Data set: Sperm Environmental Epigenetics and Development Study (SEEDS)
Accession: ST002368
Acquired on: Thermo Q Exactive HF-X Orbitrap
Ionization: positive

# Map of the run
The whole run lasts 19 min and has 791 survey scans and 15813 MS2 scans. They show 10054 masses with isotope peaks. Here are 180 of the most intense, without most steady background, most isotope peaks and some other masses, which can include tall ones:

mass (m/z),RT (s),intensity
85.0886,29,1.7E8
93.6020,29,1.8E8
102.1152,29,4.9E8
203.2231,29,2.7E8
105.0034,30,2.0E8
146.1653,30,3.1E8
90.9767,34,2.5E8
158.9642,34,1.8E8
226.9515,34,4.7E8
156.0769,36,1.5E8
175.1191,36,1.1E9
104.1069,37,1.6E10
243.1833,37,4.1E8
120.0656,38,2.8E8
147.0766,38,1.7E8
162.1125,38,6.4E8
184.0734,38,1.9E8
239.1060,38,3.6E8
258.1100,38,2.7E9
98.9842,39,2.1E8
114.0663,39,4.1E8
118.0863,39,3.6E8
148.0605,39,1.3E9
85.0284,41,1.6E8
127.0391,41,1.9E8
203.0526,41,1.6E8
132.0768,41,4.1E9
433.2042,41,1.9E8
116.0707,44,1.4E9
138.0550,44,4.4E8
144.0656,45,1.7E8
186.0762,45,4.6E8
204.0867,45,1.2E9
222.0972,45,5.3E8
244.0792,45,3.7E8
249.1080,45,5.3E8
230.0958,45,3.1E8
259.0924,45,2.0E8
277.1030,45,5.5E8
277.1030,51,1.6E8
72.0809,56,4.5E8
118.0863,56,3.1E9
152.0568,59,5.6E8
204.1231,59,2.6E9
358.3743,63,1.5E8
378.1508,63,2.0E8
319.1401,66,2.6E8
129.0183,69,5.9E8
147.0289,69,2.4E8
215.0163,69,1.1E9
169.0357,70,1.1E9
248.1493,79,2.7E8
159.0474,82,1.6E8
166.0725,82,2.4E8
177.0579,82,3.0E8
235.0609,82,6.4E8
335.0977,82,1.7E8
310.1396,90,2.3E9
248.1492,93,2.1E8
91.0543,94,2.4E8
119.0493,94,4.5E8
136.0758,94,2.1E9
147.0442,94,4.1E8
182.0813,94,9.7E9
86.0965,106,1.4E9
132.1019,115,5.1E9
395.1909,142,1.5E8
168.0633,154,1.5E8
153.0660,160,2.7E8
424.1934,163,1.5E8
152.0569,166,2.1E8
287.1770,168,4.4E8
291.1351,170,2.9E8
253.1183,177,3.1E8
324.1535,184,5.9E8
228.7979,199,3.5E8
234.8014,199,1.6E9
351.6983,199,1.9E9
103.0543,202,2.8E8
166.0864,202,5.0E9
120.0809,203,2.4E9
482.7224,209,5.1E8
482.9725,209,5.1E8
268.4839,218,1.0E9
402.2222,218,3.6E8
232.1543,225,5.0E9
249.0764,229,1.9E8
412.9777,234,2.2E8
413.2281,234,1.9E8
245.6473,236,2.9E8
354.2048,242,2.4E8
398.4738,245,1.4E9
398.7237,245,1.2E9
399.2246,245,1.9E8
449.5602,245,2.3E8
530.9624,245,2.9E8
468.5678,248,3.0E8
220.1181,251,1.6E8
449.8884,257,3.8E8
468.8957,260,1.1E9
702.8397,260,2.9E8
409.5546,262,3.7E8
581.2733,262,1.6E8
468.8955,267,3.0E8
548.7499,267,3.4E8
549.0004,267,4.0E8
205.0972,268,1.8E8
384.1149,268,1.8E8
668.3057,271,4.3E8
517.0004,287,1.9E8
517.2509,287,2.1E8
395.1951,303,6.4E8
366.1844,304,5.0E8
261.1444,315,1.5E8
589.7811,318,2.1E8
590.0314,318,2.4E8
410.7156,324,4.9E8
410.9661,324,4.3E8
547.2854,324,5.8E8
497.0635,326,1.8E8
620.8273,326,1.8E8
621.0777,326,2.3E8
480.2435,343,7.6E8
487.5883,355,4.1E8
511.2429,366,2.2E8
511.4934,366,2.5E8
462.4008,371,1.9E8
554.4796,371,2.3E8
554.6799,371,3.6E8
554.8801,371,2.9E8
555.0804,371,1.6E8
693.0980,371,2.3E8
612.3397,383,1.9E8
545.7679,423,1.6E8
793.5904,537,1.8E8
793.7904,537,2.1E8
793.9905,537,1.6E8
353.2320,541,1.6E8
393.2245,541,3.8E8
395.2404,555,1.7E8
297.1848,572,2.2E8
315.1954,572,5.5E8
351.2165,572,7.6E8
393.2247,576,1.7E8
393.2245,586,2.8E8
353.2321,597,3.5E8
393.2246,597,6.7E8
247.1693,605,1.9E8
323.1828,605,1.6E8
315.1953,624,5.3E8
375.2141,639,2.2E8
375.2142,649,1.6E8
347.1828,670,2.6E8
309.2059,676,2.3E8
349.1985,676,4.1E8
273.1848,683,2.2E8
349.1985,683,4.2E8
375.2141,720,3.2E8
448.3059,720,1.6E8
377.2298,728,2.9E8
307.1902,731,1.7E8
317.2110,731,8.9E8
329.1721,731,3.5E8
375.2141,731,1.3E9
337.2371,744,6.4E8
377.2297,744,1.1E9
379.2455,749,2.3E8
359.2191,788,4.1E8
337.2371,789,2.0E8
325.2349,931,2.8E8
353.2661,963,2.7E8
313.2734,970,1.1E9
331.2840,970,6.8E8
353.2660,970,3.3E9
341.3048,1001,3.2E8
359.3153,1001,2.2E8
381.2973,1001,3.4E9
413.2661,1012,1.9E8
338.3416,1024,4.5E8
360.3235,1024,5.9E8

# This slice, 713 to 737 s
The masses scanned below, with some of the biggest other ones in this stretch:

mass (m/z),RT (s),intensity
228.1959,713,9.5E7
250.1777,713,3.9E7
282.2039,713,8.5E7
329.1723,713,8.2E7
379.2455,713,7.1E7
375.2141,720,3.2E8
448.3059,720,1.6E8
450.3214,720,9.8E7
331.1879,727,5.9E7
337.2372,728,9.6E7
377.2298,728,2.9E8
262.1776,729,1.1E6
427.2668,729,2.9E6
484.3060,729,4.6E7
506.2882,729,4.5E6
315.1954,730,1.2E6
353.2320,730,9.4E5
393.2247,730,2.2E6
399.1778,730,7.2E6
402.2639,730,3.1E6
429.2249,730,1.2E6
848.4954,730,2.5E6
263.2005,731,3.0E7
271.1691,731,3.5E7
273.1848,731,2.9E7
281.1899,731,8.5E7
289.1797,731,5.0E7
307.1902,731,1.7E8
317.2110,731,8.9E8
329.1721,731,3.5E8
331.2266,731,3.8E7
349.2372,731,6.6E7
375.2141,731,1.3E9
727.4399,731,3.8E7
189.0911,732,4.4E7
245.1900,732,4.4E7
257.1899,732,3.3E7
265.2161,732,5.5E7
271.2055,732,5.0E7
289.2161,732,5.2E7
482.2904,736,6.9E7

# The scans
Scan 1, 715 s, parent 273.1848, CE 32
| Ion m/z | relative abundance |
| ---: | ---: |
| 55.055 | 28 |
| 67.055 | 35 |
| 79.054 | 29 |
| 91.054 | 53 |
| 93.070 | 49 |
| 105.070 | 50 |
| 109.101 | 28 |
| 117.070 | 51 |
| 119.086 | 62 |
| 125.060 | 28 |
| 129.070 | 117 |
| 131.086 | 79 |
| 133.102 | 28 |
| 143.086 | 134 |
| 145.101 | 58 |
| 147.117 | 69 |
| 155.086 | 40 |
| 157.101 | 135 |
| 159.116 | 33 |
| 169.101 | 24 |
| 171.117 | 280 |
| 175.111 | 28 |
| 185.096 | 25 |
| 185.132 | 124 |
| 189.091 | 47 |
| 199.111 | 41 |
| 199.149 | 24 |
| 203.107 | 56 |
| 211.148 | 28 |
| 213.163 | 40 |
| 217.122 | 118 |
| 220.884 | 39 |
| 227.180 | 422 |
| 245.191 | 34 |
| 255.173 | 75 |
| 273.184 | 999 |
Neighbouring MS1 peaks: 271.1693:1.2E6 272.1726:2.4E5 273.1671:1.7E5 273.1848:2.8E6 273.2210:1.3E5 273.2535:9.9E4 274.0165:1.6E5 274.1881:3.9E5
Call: Ion formula C18H25O2+; adduct and structure open.
Assigned peaks: 55.055: C4H7+; 67.055: C5H7+; 79.054: C6H7+; 91.054: C7H7+; 93.070: C7H9+; 105.070: C8H9+; 109.101: C8H13+; 117.070: C9H9+; 119.086: C9H11+; 125.060: C7H9O2+; 129.070: C10H9+; 131.086: C10H11+; 133.102: C10H13+; 143.086: C11H11+; 145.101: C11H13+; 147.117: C11H15+; 155.086: C12H11+; 157.101: C12H13+; 159.116: C12H15+; 169.101: C13H13+; 171.117: C13H15+; 175.111: C12H15O+; 185.096: C13H13O+; 185.132: C14H17+; 189.091: C12H13O2+; 199.149: C15H19+; 203.107: C13H15O2+; 211.148: C16H19+; 213.163: C16H21+; 217.122: C14H17O2+; 227.180: C17H23+; 273.184: precursor

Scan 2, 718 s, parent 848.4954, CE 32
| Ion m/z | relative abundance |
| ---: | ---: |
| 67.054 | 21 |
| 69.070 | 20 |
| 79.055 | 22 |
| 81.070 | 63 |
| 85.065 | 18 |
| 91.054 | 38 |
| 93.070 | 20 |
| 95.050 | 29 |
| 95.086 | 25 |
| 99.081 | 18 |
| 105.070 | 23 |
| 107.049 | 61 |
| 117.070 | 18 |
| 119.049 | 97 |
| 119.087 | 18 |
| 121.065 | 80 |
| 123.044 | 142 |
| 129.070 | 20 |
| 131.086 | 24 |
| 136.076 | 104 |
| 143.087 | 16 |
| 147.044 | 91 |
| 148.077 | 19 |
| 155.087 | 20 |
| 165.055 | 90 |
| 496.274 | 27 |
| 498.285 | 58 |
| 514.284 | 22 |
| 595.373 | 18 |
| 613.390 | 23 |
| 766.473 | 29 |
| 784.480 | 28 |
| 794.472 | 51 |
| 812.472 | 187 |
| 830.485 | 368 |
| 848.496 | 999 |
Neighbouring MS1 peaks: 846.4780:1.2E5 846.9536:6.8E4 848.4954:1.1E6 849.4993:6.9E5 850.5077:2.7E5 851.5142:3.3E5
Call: Neutral losses: H2O to 830.485. Fragments with one fitting formula: 136.076 C8H10NO+, 131.086 C10H11+, 129.070 C10H9+, 123.044 C7H7O2+, 121.065 C8H9O+, 107.049 C7H7O+, 105.070 C8H9+, 95.086 C7H11+, 95.050 C6H7O+, 93.070 C7H9+, 91.054 C7H7+, 81.070 C6H9+, 79.055 C6H7+, 69.070 C5H9+, 67.054 C5H7+.

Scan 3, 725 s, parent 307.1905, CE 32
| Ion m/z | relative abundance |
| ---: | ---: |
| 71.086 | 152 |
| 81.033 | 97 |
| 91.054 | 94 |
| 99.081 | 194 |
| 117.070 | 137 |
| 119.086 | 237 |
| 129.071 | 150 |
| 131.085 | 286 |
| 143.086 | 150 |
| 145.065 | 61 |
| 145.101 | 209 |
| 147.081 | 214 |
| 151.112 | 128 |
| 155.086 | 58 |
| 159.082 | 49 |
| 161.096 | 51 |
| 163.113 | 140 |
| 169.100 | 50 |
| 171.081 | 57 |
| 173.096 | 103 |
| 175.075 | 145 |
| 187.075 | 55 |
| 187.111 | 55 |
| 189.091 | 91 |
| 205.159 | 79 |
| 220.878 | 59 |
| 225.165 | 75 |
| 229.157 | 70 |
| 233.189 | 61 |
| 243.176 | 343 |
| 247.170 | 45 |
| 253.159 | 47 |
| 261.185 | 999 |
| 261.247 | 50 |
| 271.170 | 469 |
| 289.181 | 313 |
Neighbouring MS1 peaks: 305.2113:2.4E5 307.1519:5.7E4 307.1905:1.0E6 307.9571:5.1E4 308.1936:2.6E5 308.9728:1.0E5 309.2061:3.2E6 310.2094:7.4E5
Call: Ion formula C18H27O4+; adduct and structure open.
Assigned peaks: 71.086: C5H11+; 81.033: C5H5O+; 91.054: C7H7+; 99.081: C6H11O+; 117.070: C9H9+; 119.086: C9H11+; 129.071: C10H9+; 131.085: C10H11+; 143.086: C11H11+; 145.065: C10H9O+; 145.101: C11H13+; 147.081: C10H11O+; 151.112: C10H15O+; 155.086: C12H11+; 161.096: C11H13O+; 163.113: C11H15O+; 173.096: C12H13O+; 175.075: C11H11O2+; 187.111: C13H15O+; 189.091: C12H13O2+; 205.159: C14H21O+; 225.165: C17H21+; 247.170: C16H23O2+; 253.159: C18H21O+; 261.185: C17H25O2+; 271.170: C18H23O2+
Chance of each structure for C18H28O5 [M+H-H2O]+: CCCCCC(=O)CCC1C(=O)CC(O)C1CC=CCC(=O)O: 0.14; not listed: 0.86

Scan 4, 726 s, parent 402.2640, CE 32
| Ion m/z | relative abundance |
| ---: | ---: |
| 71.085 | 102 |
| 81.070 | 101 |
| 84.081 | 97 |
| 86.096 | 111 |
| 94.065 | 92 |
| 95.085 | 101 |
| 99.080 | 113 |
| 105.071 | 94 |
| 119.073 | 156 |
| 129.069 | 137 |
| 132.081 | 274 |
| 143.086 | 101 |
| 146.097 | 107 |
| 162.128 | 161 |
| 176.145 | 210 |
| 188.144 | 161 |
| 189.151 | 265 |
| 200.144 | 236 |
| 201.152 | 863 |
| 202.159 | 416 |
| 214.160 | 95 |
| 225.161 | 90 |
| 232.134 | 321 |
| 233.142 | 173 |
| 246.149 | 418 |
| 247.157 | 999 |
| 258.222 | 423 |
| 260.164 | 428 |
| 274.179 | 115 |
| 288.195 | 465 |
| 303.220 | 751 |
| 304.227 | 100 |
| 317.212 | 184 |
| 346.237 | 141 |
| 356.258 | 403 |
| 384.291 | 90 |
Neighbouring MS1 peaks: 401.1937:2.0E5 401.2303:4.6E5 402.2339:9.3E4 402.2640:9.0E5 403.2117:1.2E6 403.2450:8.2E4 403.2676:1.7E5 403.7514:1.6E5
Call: Ion formula probably C24H36NO4+.
Assigned peaks: 71.085: C5H11+; 81.070: C6H9+; 84.081: C5H10N+; 86.096: C5H12N+; 94.065: C6H8N+; 95.085: C7H11+; 99.080: C6H11O+; 105.071: C8H9+; 119.073: C8H9N+•; 129.069: C10H9+; 132.081: C9H10N+; 143.086: C11H11+; 146.097: C10H12N+; 162.128: C11H16N+; 176.145: C12H18N+; 188.144: C13H18N+; 189.151: C13H19N+•; 200.144: C14H18N+; 201.152: C14H19N+•; 202.159: C14H20N+; 214.160: C15H20N+; 232.134: C14H18NO2+; 233.142: C14H19NO2+•; 246.149: C15H20NO2+; 247.157: C15H21NO2+•; 258.222: C18H28N+; 288.195: C18H26NO2+; 303.220: C19H29NO2+•; 304.227: C19H30NO2+; 317.212: C20H29O3+; 356.258: C23H34NO2+
Chance of each structure: Etynodiol diacetate, C#CC1(OC(C)=O)CCC2C3CCC4=CC(OC(C)=O)CCC4C3CCC21C as [M+NH4]+: 0.10; Aspochalasin D, CC1=CC2C=C(C)C(C)C3C(CC(C)C)N=C(O)C23C(=O)C=CC(O)C(O)CC1 as [M+H]+: 0.09; Aspochalasin J, CC1=CC2C=C(C)C(C)C3C(CC(C)C)NC(=O)C23OC(=O)C=CC(O)CCC1 as [M+H]+: 0.05; not listed: 0.76

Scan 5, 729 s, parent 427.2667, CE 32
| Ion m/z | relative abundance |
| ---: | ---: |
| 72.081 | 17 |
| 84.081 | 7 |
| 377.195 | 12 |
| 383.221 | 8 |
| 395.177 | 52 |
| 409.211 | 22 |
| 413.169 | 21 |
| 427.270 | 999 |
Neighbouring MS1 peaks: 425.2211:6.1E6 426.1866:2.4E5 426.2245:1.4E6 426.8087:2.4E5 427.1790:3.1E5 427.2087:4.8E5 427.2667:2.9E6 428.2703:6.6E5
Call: Fragments with one fitting formula: 84.081 C5H10N+, 72.081 C4H10N+.

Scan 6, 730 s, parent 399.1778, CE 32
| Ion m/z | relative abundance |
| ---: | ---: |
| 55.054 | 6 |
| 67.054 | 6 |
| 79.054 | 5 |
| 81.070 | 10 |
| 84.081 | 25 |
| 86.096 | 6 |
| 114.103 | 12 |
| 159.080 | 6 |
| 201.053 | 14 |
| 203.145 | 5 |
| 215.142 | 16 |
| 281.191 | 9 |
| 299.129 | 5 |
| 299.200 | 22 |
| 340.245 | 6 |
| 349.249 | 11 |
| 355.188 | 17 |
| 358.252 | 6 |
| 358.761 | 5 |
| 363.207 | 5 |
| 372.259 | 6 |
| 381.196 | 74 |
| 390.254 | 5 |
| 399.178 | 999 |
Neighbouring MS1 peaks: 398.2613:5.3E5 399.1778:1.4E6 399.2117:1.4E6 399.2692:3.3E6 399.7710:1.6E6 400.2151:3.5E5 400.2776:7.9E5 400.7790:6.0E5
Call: Fragments with one fitting formula: 114.103 C5H12N3+, 84.081 C5H10N+, 81.070 C6H9+, 79.054 C6H7+, 67.054 C5H7+, 55.054 C4H7+. The spectrum may be mixed.

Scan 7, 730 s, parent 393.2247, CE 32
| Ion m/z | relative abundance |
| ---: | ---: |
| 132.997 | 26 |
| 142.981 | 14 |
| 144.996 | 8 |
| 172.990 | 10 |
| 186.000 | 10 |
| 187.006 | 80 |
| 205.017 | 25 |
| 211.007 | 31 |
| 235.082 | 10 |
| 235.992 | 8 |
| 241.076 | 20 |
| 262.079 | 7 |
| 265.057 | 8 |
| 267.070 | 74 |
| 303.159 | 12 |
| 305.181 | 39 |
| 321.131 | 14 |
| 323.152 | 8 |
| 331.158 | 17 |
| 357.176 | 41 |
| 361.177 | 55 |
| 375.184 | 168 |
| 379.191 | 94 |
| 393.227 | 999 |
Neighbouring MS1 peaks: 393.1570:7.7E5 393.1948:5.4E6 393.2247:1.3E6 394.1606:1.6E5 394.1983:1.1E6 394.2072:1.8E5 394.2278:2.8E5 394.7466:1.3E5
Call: Ion formula probably C20H34NaO6+. This scan alone may not settle the call. The spectrum may be mixed.

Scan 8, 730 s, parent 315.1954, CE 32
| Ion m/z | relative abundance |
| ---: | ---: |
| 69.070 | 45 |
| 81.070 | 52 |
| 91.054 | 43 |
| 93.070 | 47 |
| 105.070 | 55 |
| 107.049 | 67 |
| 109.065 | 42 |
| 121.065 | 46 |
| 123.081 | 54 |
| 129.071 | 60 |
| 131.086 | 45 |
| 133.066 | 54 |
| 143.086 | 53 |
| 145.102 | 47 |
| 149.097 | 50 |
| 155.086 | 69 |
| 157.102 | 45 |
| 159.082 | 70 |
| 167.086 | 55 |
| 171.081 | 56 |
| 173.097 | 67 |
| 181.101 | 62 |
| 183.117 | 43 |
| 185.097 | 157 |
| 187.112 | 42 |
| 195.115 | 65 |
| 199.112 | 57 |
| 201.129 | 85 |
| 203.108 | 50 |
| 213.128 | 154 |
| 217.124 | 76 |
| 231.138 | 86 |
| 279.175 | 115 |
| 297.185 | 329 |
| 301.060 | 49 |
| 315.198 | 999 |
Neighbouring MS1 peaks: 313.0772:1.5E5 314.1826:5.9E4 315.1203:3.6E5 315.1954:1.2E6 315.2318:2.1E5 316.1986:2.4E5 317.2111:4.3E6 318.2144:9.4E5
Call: Ion formula C20H27O3+; adduct and structure open. May be an in-source fragment.
Assigned peaks: 69.070: C5H9+; 81.070: C6H9+; 91.054: C7H7+; 93.070: C7H9+; 105.070: C8H9+; 107.049: C7H7O+; 109.065: C7H9O+; 121.065: C8H9O+; 123.081: C8H11O+; 129.071: C10H9+; 131.086: C10H11+; 133.066: C9H9O+; 143.086: C11H11+; 145.102: C11H13+; 149.097: C10H13O+; 155.086: C12H11+; 157.102: C12H13+; 167.086: C13H11+; 171.081: C12H11O+; 173.097: C12H13O+; 181.101: C14H13+; 183.117: C14H15+; 185.097: C13H13O+; 187.112: C13H15O+; 199.112: C14H15O+; 203.108: C13H15O2+; 213.128: C15H17O+; 231.138: C15H19O2+; 279.175: C20H23O+; 297.185: C20H25O2+; 315.198: precursor

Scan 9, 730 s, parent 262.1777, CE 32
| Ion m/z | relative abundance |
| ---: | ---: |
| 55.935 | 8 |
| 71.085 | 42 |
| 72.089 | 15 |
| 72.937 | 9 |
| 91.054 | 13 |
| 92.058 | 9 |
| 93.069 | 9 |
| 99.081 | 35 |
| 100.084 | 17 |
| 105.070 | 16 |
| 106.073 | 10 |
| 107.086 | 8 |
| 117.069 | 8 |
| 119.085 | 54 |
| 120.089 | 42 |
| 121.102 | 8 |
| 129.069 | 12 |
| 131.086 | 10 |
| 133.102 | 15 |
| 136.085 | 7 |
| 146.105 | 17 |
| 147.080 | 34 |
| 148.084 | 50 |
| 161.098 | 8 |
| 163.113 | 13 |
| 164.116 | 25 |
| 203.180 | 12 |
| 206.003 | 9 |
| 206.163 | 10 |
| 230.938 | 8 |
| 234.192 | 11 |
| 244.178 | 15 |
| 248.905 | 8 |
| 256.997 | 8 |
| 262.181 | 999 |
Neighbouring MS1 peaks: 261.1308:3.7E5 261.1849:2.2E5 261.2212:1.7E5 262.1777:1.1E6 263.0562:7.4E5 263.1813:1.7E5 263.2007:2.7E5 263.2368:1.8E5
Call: Fragments with one fitting formula: 121.102 C9H13+, 107.086 C8H11+, 99.081 C6H11O+, 93.069 C7H9+, 71.085 C5H11+.

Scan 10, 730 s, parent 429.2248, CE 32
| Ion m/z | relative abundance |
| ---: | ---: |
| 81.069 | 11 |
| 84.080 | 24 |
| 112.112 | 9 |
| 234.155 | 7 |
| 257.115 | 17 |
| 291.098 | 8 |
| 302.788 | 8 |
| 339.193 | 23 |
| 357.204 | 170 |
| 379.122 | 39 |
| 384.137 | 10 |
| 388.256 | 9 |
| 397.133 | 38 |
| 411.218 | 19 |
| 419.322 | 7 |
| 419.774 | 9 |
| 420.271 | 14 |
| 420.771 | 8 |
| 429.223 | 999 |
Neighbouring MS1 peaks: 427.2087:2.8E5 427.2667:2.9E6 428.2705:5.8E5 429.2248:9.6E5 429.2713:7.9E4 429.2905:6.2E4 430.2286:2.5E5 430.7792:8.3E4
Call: Fragments with one fitting formula: 112.112 C7H14N+, 84.080 C5H10N+, 81.069 C6H9+.

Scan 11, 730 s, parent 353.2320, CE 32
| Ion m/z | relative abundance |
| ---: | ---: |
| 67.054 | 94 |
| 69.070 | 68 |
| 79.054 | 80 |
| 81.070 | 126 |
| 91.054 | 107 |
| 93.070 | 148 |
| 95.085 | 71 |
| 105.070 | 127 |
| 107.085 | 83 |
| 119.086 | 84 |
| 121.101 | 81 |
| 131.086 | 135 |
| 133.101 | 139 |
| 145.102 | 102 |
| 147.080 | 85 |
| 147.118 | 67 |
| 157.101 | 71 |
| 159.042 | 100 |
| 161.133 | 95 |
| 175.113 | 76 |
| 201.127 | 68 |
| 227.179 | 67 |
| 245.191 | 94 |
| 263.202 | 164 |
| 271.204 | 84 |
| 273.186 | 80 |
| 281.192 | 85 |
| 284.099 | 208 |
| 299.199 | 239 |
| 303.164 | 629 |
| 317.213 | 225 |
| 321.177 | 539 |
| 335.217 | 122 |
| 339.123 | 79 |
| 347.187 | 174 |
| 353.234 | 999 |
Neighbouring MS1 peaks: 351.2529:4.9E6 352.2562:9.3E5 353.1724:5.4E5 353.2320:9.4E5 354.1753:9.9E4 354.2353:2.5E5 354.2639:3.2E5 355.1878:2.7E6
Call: Ion formula C20H33O5+; adduct and structure open. This scan alone may not settle the call.

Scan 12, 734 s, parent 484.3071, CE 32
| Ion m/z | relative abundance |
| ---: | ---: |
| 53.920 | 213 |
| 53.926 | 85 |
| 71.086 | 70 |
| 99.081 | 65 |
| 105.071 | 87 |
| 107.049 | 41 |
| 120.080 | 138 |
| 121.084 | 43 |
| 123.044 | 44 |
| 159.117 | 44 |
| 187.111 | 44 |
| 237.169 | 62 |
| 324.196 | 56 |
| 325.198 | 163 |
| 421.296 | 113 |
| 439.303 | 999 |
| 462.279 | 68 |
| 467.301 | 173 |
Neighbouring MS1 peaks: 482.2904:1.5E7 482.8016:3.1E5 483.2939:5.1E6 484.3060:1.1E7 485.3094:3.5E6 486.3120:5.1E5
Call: Ion formula C29H42NO5+; adduct and structure open. This scan alone may not settle the call. Much of the strong signal is not assigned to this ion.

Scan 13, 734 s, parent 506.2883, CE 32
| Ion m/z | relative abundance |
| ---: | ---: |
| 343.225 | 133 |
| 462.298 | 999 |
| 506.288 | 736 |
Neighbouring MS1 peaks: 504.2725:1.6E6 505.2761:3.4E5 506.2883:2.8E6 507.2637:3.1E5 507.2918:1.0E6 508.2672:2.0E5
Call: C29H41NNaO5+; most likely C29H41NO5 as [M+Na]+. No structure assigned. Another ion of the same compound would help confirm this.
Assigned peaks: 343.225: C20H32NaO3+; 462.298: C28H41NNaO3+; 506.288: precursor

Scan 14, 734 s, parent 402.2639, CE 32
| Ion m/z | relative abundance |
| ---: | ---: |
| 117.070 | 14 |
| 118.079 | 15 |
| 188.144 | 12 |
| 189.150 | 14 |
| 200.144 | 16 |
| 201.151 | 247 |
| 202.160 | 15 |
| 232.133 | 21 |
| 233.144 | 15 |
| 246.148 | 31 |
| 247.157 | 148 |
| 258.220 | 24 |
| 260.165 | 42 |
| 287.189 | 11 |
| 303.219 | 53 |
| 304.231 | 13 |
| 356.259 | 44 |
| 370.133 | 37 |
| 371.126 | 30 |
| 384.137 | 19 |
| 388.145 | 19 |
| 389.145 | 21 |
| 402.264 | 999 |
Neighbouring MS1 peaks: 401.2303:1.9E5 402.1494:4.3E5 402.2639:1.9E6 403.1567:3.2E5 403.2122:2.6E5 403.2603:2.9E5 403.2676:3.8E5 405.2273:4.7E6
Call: Ion formula probably C24H36NO4+.
Assigned peaks: 117.070: C9H9+; 188.144: C13H18N+; 200.144: C14H18N+; 201.151: C14H19N+•; 202.160: C14H20N+; 232.133: C14H18NO2+; 246.148: C15H20NO2+; 247.157: C15H21NO2+•; 260.165: C16H22NO2+; 303.219: C19H29NO2+•; 356.259: C23H34NO2+; 402.264: precursor
Chance of each structure for C24H32O4 [M+NH4]+: Etynodiol diacetate, C#CC1(OC(C)=O)CCC2C3CCC4=CC(OC(C)=O)CCC4C3CCC21C: 0.10; not listed: 0.90

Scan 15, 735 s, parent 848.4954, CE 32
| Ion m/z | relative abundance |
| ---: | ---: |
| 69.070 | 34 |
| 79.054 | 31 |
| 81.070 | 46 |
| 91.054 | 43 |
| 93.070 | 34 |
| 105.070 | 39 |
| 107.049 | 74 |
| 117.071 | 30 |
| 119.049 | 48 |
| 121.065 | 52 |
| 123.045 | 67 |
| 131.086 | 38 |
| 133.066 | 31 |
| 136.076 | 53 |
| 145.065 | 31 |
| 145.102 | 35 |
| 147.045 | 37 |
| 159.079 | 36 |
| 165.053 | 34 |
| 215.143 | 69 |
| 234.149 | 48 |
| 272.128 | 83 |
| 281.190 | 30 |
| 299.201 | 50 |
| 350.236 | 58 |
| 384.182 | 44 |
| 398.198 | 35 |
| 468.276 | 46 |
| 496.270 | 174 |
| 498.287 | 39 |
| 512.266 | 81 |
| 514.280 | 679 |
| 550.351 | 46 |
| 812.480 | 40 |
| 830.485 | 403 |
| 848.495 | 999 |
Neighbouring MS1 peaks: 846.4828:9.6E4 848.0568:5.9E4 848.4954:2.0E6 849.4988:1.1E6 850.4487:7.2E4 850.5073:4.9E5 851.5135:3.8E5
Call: Neutral losses: H2O to 830.485. Fragments with one fitting formula: 136.076 C8H10NO+, 131.086 C10H11+, 123.045 C7H7O2+, 121.065 C8H9O+, 107.049 C7H7O+, 105.070 C8H9+, 93.070 C7H9+, 91.054 C7H7+, 81.070 C6H9+, 69.070 C5H9+.

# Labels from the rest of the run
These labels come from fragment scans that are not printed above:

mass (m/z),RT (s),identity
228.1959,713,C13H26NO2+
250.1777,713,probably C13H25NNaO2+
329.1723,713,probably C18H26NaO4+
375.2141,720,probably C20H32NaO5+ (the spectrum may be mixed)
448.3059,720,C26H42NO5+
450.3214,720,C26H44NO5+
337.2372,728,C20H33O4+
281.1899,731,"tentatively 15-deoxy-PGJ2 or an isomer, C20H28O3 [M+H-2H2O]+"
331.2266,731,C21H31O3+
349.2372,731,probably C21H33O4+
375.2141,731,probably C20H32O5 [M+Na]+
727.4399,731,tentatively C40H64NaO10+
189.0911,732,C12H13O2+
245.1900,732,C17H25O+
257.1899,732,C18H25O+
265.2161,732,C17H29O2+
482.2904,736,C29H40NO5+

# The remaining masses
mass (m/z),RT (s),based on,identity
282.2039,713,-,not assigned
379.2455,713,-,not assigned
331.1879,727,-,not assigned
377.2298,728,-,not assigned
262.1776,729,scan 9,not assigned
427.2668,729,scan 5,not assigned
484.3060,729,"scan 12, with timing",probably [M+H]+ of the molecule that gives 506.2882 (C29H41NO5)
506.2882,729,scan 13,probably C29H41NO5 [M+Na]+
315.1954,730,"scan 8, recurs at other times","C20H27O3+ (perhaps background, or a peak's tail)"
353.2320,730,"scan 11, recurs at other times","probably C20H33O5+ (perhaps background, or a peak's tail)"
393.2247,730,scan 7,tentatively C20H34NaO6+ (the spectrum may be mixed)
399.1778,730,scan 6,not assigned
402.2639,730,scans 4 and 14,tentatively C24H36NO4+
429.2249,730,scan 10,not assigned
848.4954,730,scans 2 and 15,not assigned
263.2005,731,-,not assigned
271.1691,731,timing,probably [M+H-2H2O]+ of the molecule that gives 307.1902 (C18H26O4)
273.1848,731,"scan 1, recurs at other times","C18H25O2+ (perhaps background, or a peak's tail)"
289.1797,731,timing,probably [M+H-H2O]+ of the molecule that gives 307.1902 (C18H26O4)
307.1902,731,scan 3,"C18H27O4+, which with 329.1721, 289.1797 and 271.1691 fits [M+H]+ of C18H26O4"
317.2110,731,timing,probably [M+H]+ of the molecule that gives 281.1899 (tentatively 15-deoxy-PGJ2 or an isomer)
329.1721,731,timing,probably [M+Na]+ of the molecule that gives 307.1902 (C18H26O4)
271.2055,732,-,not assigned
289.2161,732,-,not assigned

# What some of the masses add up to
- At 729 s, 2 masses probably come from one molecule, C29H41NO5: 506.2882 [M+Na]+ and 484.3060 [M+H]+.
- At 731 s, 2 masses probably come from one molecule, tentatively 15-deoxy-PGJ2 or an isomer (C20H28O3): 281.1899 [M+H-2H2O]+ and 317.2110 [M+H]+.
- At 731 s, 4 masses probably come from one molecule, C18H26O4: 307.1902 [M+H]+, 329.1721 [M+Na]+, 289.1797 [M+H-H2O]+ and 271.1691 [M+H-2H2O]+.